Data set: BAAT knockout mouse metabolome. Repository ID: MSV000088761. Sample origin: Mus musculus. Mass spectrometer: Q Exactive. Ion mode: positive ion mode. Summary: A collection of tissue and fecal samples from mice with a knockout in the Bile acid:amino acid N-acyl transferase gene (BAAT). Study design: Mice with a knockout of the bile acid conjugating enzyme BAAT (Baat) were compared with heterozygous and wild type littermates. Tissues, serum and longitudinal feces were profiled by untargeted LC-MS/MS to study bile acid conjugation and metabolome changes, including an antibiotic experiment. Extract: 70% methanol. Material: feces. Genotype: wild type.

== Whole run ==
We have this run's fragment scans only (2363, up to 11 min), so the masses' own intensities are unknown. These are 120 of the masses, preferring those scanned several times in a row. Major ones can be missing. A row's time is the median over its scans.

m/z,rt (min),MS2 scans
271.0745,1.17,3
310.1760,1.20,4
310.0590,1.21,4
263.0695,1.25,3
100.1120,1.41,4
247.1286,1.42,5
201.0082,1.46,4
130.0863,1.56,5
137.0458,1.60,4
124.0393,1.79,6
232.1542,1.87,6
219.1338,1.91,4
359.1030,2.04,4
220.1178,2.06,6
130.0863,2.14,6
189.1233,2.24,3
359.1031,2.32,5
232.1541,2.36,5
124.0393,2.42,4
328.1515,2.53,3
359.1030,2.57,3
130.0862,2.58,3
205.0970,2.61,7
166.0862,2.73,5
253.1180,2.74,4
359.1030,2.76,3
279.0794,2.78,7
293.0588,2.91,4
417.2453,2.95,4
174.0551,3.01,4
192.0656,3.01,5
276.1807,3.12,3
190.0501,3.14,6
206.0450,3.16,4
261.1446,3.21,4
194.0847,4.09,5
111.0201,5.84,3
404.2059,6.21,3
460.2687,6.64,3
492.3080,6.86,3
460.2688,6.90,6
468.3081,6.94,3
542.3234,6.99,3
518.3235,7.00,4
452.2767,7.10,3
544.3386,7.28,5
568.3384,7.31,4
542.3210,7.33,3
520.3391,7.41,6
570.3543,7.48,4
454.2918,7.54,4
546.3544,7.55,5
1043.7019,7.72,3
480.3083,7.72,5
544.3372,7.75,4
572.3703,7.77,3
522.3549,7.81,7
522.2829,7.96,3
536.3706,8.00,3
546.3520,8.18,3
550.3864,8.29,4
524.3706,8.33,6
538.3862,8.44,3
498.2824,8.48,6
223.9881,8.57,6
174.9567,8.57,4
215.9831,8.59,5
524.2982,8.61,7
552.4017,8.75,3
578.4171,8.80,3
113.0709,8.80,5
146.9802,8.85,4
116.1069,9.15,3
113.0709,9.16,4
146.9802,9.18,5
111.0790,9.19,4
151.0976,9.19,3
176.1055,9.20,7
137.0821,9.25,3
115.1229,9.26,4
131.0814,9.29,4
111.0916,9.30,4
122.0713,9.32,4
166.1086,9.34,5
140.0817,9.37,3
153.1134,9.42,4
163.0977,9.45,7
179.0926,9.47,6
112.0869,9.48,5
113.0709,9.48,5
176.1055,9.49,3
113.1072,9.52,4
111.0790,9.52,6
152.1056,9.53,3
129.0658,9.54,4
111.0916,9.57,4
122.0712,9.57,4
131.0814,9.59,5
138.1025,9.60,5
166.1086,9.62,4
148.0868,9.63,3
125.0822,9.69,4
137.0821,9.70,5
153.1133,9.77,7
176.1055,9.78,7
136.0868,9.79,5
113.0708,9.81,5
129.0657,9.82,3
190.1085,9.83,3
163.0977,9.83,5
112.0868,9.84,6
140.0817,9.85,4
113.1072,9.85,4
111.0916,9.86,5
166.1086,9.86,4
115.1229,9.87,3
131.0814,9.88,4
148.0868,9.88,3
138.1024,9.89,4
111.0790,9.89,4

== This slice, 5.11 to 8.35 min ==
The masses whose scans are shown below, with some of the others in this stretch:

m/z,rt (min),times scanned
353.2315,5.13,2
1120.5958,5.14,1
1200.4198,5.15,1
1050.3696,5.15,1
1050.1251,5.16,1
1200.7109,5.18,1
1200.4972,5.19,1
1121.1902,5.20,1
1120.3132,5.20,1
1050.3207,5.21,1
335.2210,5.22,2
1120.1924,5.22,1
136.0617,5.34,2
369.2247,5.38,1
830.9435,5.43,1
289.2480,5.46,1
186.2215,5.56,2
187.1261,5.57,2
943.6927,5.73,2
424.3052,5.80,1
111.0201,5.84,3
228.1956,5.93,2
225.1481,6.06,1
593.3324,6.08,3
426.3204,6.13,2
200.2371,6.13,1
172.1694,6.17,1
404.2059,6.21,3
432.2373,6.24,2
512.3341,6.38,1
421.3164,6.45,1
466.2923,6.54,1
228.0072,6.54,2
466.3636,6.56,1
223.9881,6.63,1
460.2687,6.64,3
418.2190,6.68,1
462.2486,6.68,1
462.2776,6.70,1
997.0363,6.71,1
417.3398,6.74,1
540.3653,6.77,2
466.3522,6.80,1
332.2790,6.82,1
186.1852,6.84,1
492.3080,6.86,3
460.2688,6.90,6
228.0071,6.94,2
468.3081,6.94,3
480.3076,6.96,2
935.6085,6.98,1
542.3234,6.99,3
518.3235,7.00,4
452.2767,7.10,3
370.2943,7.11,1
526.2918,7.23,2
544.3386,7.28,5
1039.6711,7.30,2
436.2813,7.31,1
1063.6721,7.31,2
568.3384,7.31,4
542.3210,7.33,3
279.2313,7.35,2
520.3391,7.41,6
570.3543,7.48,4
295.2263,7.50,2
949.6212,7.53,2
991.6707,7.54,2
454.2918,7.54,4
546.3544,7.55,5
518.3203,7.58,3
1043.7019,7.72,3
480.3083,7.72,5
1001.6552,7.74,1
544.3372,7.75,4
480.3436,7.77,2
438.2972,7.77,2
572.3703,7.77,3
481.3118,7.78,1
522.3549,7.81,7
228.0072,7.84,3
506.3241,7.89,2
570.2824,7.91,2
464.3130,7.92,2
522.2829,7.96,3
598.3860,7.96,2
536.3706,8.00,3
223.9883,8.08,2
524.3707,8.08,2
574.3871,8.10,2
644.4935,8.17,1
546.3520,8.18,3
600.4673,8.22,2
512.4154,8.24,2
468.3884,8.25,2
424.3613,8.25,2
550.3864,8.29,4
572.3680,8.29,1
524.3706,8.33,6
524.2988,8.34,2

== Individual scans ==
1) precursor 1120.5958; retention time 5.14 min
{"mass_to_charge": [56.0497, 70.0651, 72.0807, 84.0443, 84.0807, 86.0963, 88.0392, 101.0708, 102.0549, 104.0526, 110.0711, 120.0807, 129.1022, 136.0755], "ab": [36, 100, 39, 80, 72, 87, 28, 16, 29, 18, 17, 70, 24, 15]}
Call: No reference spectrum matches. Formula: undetermined. Fragments with one fitting formula: 120.0807 C8H10N+, 86.0963 C5H12N+, 84.0807 C5H10N+, 84.0443 C4H6NO+, 70.0651 C4H8N+. Possible markers: 120.0807 (phenylalanine immonium), 86.0963 (leucine or isoleucine immonium), 84.0807 (lysine or pipecolate immonium).

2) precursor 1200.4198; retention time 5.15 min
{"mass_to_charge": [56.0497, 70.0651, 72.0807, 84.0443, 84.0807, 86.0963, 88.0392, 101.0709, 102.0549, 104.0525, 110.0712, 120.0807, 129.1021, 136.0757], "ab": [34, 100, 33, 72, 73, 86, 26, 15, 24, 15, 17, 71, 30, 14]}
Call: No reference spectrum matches. Formula: undetermined. Fragments with one fitting formula: 120.0807 C8H10N+, 86.0963 C5H12N+, 84.0807 C5H10N+, 84.0443 C4H6NO+, 70.0651 C4H8N+. Possible markers: 120.0807 (phenylalanine immonium), 86.0963 (leucine or isoleucine immonium), 84.0807 (lysine or pipecolate immonium).

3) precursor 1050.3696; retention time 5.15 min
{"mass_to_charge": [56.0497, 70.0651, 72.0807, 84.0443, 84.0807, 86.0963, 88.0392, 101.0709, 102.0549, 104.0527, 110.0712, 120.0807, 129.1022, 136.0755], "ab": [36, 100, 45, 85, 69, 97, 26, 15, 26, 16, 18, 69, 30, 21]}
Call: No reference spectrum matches. Formula: undetermined. Fragments with one fitting formula: 120.0807 C8H10N+, 86.0963 C5H12N+, 84.0807 C5H10N+, 84.0443 C4H6NO+, 70.0651 C4H8N+. Possible markers: 120.0807 (phenylalanine immonium), 86.0963 (leucine or isoleucine immonium), 84.0807 (lysine or pipecolate immonium).

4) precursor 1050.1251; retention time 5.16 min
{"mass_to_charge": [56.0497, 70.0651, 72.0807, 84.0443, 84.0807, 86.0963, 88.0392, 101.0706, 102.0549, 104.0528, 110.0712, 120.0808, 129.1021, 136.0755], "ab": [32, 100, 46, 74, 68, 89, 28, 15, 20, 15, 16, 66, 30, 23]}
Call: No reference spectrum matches. Formula: undetermined. Fragments with one fitting formula: 120.0808 C8H10N+, 86.0963 C5H12N+, 84.0807 C5H10N+, 84.0443 C4H6NO+, 70.0651 C4H8N+. Possible markers: 120.0808 (phenylalanine immonium), 86.0963 (leucine or isoleucine immonium), 84.0807 (lysine or pipecolate immonium).

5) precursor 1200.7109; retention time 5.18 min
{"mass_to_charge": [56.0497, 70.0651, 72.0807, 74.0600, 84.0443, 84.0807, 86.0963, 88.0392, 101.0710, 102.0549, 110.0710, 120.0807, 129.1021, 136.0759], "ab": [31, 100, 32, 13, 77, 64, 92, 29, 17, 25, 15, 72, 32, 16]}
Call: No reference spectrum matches. Formula: undetermined. Fragments with one fitting formula: 120.0807 C8H10N+, 86.0963 C5H12N+, 84.0807 C5H10N+, 84.0443 C4H6NO+, 70.0651 C4H8N+. Possible markers: 120.0807 (phenylalanine immonium), 86.0963 (leucine or isoleucine immonium), 84.0807 (lysine or pipecolate immonium).

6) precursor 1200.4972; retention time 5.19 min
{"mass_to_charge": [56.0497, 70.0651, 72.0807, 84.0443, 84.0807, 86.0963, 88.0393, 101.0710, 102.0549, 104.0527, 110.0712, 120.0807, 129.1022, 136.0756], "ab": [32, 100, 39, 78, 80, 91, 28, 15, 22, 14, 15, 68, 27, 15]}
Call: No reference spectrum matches. Formula: undetermined. Fragments with one fitting formula: 120.0807 C8H10N+, 86.0963 C5H12N+, 84.0807 C5H10N+, 84.0443 C4H6NO+, 70.0651 C4H8N+. Possible markers: 120.0807 (phenylalanine immonium), 86.0963 (leucine or isoleucine immonium), 84.0807 (lysine or pipecolate immonium).

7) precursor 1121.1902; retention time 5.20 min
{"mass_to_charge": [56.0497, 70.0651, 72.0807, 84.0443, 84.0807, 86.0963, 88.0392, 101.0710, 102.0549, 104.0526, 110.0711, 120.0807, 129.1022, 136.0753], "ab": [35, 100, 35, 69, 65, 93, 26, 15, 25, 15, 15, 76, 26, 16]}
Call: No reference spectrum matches. Formula: undetermined. Fragments with one fitting formula: 120.0807 C8H10N+, 86.0963 C5H12N+, 84.0807 C5H10N+, 84.0443 C4H6NO+, 70.0651 C4H8N+. Possible markers: 120.0807 (phenylalanine immonium), 86.0963 (leucine or isoleucine immonium), 84.0807 (lysine or pipecolate immonium).

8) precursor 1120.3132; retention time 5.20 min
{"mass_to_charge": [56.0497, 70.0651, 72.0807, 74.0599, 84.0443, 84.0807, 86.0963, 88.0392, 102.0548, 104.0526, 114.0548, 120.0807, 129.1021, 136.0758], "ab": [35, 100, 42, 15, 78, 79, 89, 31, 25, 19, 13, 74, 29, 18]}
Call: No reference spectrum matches. Formula: undetermined. Fragments with one fitting formula: 120.0807 C8H10N+, 86.0963 C5H12N+, 84.0807 C5H10N+, 84.0443 C4H6NO+, 70.0651 C4H8N+. Possible markers: 120.0807 (phenylalanine immonium), 86.0963 (leucine or isoleucine immonium), 84.0807 (lysine or pipecolate immonium).

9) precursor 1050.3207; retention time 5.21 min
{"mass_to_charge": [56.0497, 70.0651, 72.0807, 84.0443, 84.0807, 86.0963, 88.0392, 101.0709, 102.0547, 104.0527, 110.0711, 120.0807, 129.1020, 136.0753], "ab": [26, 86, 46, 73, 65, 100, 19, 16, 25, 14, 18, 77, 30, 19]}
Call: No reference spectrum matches. Formula: undetermined. Fragments with one fitting formula: 120.0807 C8H10N+, 86.0963 C5H12N+, 84.0807 C5H10N+, 84.0443 C4H6NO+, 70.0651 C4H8N+. Possible markers: 120.0807 (phenylalanine immonium), 86.0963 (leucine or isoleucine immonium), 84.0807 (lysine or pipecolate immonium).

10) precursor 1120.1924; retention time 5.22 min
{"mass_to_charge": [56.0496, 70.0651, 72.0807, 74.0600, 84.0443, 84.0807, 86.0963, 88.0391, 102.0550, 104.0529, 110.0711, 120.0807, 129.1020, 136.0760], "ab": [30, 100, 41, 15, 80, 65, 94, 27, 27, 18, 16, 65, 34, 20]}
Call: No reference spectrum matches. Formula: undetermined. Fragments with one fitting formula: 120.0807 C8H10N+, 86.0963 C5H12N+, 84.0807 C5H10N+, 84.0443 C4H6NO+, 70.0651 C4H8N+. Possible markers: 120.0807 (phenylalanine immonium), 86.0963 (leucine or isoleucine immonium), 84.0807 (lysine or pipecolate immonium).

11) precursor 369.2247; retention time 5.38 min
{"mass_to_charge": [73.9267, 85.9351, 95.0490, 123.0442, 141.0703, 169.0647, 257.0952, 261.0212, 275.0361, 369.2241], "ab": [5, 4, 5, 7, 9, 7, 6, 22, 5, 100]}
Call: Composition C18H34NaO6+; not identified further. Another ion of the same compound would help confirm this.

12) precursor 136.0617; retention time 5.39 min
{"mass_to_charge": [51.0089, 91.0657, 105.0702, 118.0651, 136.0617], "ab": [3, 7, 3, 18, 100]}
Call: Tentative composition C5H6N5+.

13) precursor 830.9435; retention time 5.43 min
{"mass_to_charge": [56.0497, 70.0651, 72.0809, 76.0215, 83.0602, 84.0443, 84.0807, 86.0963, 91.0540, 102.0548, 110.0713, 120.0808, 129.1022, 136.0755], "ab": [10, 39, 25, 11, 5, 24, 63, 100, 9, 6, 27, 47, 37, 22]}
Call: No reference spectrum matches. Formula: undetermined. Fragments with one fitting formula: 129.1022 C6H13N2O+, 120.0808 C8H10N+, 86.0963 C5H12N+, 84.0807 C5H10N+, 70.0651 C4H8N+. Possible markers: 120.0808 (phenylalanine immonium), 86.0963 (leucine or isoleucine immonium), 84.0807 (lysine or pipecolate immonium).

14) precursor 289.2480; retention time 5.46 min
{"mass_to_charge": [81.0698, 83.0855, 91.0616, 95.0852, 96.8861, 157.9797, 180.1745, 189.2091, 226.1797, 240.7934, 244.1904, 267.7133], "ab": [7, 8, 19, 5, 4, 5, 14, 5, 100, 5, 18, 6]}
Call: Assigned ions: 244.1904 C13H26NO3+, 226.1797 C13H24NO2+, 180.1745 C12H22N+. Tentative composition C15H33N2O3+.

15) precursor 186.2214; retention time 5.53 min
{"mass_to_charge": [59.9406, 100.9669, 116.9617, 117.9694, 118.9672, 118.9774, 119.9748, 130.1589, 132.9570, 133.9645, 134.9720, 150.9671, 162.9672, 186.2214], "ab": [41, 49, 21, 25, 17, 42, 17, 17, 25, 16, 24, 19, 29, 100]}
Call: Composition C12H28N+; not identified further. Much of the strong signal is not assigned to this ion.

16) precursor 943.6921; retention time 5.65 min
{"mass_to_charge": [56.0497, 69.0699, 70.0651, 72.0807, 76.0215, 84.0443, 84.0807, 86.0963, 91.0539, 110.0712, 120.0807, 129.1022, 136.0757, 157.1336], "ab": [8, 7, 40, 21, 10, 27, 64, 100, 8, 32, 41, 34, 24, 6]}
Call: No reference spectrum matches. Formula: undetermined. Fragments with one fitting formula: 129.1022 C6H13N2O+, 120.0807 C8H10N+, 86.0963 C5H12N+, 84.0807 C5H10N+, 70.0651 C4H8N+. Possible markers: 120.0807 (phenylalanine immonium), 86.0963 (leucine or isoleucine immonium), 84.0807 (lysine or pipecolate immonium).

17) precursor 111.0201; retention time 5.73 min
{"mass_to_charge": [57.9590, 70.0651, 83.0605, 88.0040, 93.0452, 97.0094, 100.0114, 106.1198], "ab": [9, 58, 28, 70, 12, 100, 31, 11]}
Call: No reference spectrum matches. Formula: undetermined.

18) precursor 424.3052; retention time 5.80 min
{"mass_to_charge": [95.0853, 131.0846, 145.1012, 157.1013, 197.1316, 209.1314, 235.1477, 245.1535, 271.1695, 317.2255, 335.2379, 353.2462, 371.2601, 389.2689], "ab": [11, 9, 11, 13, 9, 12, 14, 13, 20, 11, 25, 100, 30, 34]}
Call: Fragments: 389.2689 C24H37O4+, 353.2462 C24H33O2+, 209.1314 C16H17+, 157.1013 C12H13+, 145.1012 C11H13+, 95.0853 C7H11+. [M+NH4]+ of C24H38O5; best candidate, uncertain: 7-Ketodeoxycholic acid, CC(CCC(=O)O)C1CCC2C3C(=O)CC4CC(O)CCC4(C)C3CC(O)C12C.
Ranked candidates for C24H38O5 [M+NH4]+:
7-Ketodeoxycholic acid, CC(CCC(=O)O)C1CCC2C3C(=O)CC4CC(O)CCC4(C)C3CC(O)C12C: 0.65
not listed: 0.35

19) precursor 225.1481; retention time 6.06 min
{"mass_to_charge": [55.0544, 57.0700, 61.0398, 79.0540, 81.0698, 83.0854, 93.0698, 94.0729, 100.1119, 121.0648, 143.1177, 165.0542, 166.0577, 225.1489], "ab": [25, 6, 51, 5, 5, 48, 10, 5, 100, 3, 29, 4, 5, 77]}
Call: Tentative composition C13H21O3+. This scan alone may not settle the call.

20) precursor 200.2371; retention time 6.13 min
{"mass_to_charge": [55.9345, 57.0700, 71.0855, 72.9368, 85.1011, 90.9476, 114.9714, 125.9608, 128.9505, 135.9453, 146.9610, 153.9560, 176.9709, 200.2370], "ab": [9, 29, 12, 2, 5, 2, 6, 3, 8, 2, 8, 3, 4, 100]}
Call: Composition C13H30N+; not identified further. Class: Organonitrogen compounds. This scan alone may not settle the call.

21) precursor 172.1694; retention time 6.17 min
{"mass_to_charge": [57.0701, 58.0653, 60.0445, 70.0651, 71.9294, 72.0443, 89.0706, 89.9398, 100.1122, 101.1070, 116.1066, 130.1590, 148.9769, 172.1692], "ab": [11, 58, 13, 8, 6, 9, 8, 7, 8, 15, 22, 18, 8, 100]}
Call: Assigned product ions: 130.1590 C8H20N+, 116.1066 C6H14NO+, 60.0445 C2H6NO+, 58.0653 C3H8N+. [M+H]+ of C10H21NO; best candidate, uncertain: N,N-Dibutylacetamide, CCCCN(CCCC)C(C)=O.
Ranked candidates for C10H21NO [M+H]+:
N,N-Dibutylacetamide, CCCCN(CCCC)C(C)=O: 0.61
not listed: 0.39

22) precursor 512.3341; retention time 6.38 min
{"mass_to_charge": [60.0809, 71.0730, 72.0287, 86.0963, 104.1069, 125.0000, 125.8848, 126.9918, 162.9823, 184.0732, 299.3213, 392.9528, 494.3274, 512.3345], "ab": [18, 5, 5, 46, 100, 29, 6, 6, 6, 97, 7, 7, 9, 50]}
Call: Assigned product ions: 184.0732 C5H15NO4P+, 104.1069 C5H14NO+, 86.0963 C5H12N+. Tentatively the lipid LPC 16:0;O (C24H50NO8P, [M+H]+).

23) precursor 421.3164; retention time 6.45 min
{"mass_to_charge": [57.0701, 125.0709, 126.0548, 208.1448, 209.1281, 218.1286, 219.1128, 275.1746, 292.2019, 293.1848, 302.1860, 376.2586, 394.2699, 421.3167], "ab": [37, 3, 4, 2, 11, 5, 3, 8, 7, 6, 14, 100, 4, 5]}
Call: Peaks explained: 376.2586 C21H34N3O3+, 57.0701 C4H9+. Tentative composition C23H41N4O3+.

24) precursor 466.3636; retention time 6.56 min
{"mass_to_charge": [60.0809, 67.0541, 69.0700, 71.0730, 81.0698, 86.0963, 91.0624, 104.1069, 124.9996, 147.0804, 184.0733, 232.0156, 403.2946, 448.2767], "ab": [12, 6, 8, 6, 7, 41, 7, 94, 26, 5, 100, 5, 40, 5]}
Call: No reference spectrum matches. Formula: undetermined. Fragments with one fitting formula: 104.1069 C5H14NO+, 86.0963 C5H12N+, 81.0698 C6H9+, 69.0700 C5H9+, 60.0809 C3H10N+. Possible markers: 104.1069 (choline).

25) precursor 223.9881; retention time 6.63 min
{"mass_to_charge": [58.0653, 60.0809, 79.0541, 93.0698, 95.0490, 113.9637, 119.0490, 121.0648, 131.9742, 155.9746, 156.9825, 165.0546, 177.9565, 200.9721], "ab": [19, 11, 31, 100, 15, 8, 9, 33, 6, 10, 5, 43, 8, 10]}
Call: Reads as inorganic or metal-containing ion. This scan alone may not settle the call.

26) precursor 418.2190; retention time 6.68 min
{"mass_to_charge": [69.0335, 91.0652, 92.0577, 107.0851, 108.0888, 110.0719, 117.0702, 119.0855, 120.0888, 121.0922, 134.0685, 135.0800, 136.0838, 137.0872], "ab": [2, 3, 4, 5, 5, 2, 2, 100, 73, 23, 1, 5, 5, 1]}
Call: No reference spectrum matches. Candidate ion formulas, none certain: C19H36N3O3S2+ 0.10. Fragments with one fitting formula: 119.0855 C9H11+, 107.0851 C8H11+.

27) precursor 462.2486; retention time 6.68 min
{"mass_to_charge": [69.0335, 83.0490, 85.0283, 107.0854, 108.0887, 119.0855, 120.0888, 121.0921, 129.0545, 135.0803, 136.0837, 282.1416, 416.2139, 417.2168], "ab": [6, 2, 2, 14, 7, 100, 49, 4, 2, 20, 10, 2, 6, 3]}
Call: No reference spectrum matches. Formula: undetermined. Fragments with one fitting formula: 135.0803 C9H11O+, 119.0855 C9H11+, 107.0854 C8H11+, 69.0335 C4H5O+.

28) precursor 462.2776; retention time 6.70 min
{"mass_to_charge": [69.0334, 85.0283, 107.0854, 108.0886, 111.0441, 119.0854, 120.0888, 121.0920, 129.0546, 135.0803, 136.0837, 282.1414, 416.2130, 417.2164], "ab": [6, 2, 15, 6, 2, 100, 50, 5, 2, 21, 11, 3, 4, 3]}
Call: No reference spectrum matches. Candidate ion formulas, none certain: C25H40N3O3S+ 0.21. Fragments with one fitting formula: 135.0803 C9H11O+, 119.0854 C9H11+, 107.0854 C8H11+, 69.0334 C4H5O+.

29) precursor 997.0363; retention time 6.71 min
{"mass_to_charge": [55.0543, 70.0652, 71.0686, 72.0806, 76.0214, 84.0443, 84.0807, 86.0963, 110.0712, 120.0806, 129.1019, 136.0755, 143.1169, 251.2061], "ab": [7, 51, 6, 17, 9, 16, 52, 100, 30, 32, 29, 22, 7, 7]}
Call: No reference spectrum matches. Formula: undetermined. Fragments with one fitting formula: 120.0806 C8H10N+, 110.0712 C5H8N3+, 86.0963 C5H12N+, 84.0807 C5H10N+, 70.0652 C4H8N+. Possible markers: 120.0806 (phenylalanine immonium), 110.0712 (histidine immonium), 86.0963 (leucine or isoleucine immonium).

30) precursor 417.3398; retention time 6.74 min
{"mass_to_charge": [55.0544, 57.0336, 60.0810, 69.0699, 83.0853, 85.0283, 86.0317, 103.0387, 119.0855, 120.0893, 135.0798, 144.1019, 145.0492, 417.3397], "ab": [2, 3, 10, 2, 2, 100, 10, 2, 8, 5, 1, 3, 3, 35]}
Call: Composition C23H46NO5+; not identified further. Class: Fatty Acyls. The selected precursor is its M+1 isotope peak.

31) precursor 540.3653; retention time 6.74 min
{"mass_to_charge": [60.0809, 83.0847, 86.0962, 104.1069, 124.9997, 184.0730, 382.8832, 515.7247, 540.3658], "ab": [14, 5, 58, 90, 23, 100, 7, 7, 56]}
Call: Assigned product ions: 184.0730 C5H15NO4P+, 124.9997 C2H6O4P+, 104.1069 C5H14NO+, 86.0962 C5H12N+, 83.0847 C6H11+, 60.0809 C3H10N+. Ion C26H55NO8P+, likely [M+H]+ of C26H54NO8P; structure open. Class: Glycerophospholipids.

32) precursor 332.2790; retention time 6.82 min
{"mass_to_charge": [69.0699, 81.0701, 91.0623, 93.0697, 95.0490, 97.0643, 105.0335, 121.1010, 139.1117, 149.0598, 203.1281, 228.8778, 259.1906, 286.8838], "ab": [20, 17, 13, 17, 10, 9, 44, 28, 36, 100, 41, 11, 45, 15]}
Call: Assigned product ions: 259.1906 C14H27O4+, 105.0335 C7H5O+. Composition C18H38NO4+; not identified further. Class: Fatty Acyls.

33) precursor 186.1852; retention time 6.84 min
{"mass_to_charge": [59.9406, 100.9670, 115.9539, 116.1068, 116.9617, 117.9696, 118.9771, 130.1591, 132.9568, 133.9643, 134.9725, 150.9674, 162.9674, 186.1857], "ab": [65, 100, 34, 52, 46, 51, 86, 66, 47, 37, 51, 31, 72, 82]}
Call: Ion C11H24NO+, likely [M+H]+ of C11H23NO; structure open.

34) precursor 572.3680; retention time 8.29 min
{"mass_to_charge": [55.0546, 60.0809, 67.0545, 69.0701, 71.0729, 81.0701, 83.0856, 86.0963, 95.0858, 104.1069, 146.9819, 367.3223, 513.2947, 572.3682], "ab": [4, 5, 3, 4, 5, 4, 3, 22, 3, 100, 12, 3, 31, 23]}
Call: Ion C28H56NNaO7P+, likely [M+Na]+ of C28H56NO7P; structure open.

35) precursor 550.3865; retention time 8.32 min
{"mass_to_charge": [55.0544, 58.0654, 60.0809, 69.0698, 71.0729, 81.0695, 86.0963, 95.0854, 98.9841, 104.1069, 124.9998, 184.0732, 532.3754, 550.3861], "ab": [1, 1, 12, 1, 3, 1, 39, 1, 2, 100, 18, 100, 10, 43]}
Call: Appears at about the same time as scan 34, and the two masses fit one molecule, C28H56NO7P, as [M+Na]+ there and [M+H]+ here. Assigned ions: 532.3754 C28H55NO6P+, 184.0732 C5H15NO4P+, 124.9998 C2H6O4P+, 104.1069 C5H14NO+, 86.0963 C5H12N+, 60.0809 C3H10N+. Level 3: LPC 20:1 | C28H56NO7P | [M+H]+.

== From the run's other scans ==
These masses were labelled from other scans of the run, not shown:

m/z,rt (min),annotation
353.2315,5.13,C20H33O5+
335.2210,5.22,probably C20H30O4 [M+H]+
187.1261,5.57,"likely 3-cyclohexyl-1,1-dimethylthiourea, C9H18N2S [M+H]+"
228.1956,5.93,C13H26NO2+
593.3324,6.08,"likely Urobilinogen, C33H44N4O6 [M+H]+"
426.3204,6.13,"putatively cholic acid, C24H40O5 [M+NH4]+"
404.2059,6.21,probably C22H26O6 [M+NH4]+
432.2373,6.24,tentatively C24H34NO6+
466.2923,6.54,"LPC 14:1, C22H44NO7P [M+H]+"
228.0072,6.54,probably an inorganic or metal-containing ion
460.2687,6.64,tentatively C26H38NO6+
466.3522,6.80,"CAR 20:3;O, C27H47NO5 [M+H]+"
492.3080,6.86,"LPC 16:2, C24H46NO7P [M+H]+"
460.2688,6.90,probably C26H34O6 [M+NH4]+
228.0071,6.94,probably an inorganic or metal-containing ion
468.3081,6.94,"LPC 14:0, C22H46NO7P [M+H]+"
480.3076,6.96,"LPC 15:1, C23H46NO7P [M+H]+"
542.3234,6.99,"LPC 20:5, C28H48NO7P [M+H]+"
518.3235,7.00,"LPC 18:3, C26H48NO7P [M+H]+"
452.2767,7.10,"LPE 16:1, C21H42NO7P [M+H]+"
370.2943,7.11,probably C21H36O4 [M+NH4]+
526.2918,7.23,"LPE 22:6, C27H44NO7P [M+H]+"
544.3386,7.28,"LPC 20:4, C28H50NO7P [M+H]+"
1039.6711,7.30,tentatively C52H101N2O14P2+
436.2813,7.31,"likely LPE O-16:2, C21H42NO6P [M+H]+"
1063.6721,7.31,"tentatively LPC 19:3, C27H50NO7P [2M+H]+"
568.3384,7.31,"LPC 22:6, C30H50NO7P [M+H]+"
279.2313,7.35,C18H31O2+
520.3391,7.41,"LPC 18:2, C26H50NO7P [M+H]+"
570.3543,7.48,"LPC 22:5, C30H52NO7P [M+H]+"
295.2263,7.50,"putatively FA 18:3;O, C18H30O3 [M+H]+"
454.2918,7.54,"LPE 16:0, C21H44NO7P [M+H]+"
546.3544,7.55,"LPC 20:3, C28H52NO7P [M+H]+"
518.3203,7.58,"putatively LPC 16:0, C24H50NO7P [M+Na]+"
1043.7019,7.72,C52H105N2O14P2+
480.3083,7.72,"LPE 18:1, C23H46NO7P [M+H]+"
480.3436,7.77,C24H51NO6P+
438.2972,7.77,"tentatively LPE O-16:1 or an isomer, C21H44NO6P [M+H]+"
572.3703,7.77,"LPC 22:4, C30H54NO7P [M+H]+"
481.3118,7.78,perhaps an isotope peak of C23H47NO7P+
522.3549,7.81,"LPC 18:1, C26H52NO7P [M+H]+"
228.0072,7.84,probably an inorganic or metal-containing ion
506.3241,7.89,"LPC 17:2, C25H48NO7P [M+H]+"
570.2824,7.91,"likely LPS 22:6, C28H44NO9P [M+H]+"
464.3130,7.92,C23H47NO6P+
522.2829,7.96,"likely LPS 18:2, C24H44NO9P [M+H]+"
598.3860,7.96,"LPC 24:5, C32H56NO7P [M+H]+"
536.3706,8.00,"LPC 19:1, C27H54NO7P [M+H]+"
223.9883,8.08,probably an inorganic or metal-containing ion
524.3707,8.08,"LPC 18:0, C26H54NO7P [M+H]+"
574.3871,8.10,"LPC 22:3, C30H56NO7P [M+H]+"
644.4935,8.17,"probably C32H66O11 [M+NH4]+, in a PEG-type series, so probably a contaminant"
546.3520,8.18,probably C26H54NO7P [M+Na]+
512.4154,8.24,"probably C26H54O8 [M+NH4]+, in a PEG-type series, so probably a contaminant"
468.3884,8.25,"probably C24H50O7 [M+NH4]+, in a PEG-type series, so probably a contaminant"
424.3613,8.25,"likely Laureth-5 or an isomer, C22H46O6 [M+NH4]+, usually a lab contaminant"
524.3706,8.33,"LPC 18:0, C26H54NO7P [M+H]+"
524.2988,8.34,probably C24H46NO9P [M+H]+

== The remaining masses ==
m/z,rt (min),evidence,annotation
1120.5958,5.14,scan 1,unassigned
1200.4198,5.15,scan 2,unassigned
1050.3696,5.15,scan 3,unassigned
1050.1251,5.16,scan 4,unassigned
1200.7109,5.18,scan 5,unassigned
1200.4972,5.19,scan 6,unassigned
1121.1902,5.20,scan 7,unassigned
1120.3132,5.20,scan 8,unassigned
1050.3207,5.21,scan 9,unassigned
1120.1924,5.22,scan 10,unassigned
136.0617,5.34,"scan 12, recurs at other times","tentatively C5H6N5+ (perhaps background, or a peak's tail)"
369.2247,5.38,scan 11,probably C18H34NaO6+
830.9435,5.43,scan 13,unassigned
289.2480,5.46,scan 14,tentatively C15H33N2O3+
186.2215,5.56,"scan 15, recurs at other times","probably C12H28N+ (the spectrum may be mixed) (perhaps background, or a peak's tail)"
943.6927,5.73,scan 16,unassigned
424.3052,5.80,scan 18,"tentatively 7-Ketodeoxycholic acid, C24H38O5 [M+NH4]+"
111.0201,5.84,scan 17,unassigned
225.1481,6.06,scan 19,tentatively C13H21O3+
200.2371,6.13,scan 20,probably C13H30N+
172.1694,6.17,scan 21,"tentatively N,N-Dibutylacetamide, C10H21NO [M+H]+, usually a lab contaminant"
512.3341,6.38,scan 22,"tentatively LPC 16:0;O, C24H50NO8P [M+H]+"
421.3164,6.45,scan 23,tentatively C23H41N4O3+
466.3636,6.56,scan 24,unassigned
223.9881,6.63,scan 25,probably an inorganic or metal-containing ion
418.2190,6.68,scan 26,unassigned
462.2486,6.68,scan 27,unassigned
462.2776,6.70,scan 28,unassigned
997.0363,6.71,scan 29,unassigned
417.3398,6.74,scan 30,perhaps an isotope peak of C23H46NO5+
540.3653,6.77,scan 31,probably C26H54NO8P [M+H]+
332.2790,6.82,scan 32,C18H38NO4+
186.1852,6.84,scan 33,probably C11H23NO [M+H]+
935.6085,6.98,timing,probably [2M+H]+ of the molecule that gives 468.3081 (LPC 14:0)
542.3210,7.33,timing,probably [M+Na]+ of the molecule that gives 520.3391 (LPC 18:2)
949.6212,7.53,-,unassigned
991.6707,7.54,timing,probably [2M+H]+ of the molecule that gives 518.3203 (putatively LPC 16:0)
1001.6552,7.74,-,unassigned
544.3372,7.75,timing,probably [M+Na]+ of the molecule that gives 522.3549 (LPC 18:1)
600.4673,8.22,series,"probably an ethoxylated polymer, in a series 44.026 Da apart in neutral mass"
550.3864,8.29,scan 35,"LPC 20:1, C28H56NO7P [M+H]+"
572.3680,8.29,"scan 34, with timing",probably [M+Na]+ of the molecule that gives 550.3864 (LPC 20:1)

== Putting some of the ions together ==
- At 6.94 min, 2 masses probably come from one molecule, LPC 14:0 (C22H46NO7P): 468.3081 [M+H]+ and 935.6085 [2M+H]+.
- At 7.41 min, 2 masses probably come from one molecule, LPC 18:2 (C26H50NO7P): 520.3391 [M+H]+ and 542.3210 [M+Na]+.
- At 7.58 min, 2 masses probably come from one molecule, putatively LPC 16:0 (C24H50NO7P): 518.3203 [M+Na]+ and 991.6707 [2M+H]+.
- At 7.81 min, 2 masses probably come from one molecule, LPC 18:1 (C26H52NO7P): 522.3549 [M+H]+ and 544.3372 [M+Na]+.
- At 8.29 min, 2 masses probably come from one molecule, LPC 20:1 (C28H56NO7P): 550.3864 [M+H]+ and 572.3680 [M+Na]+.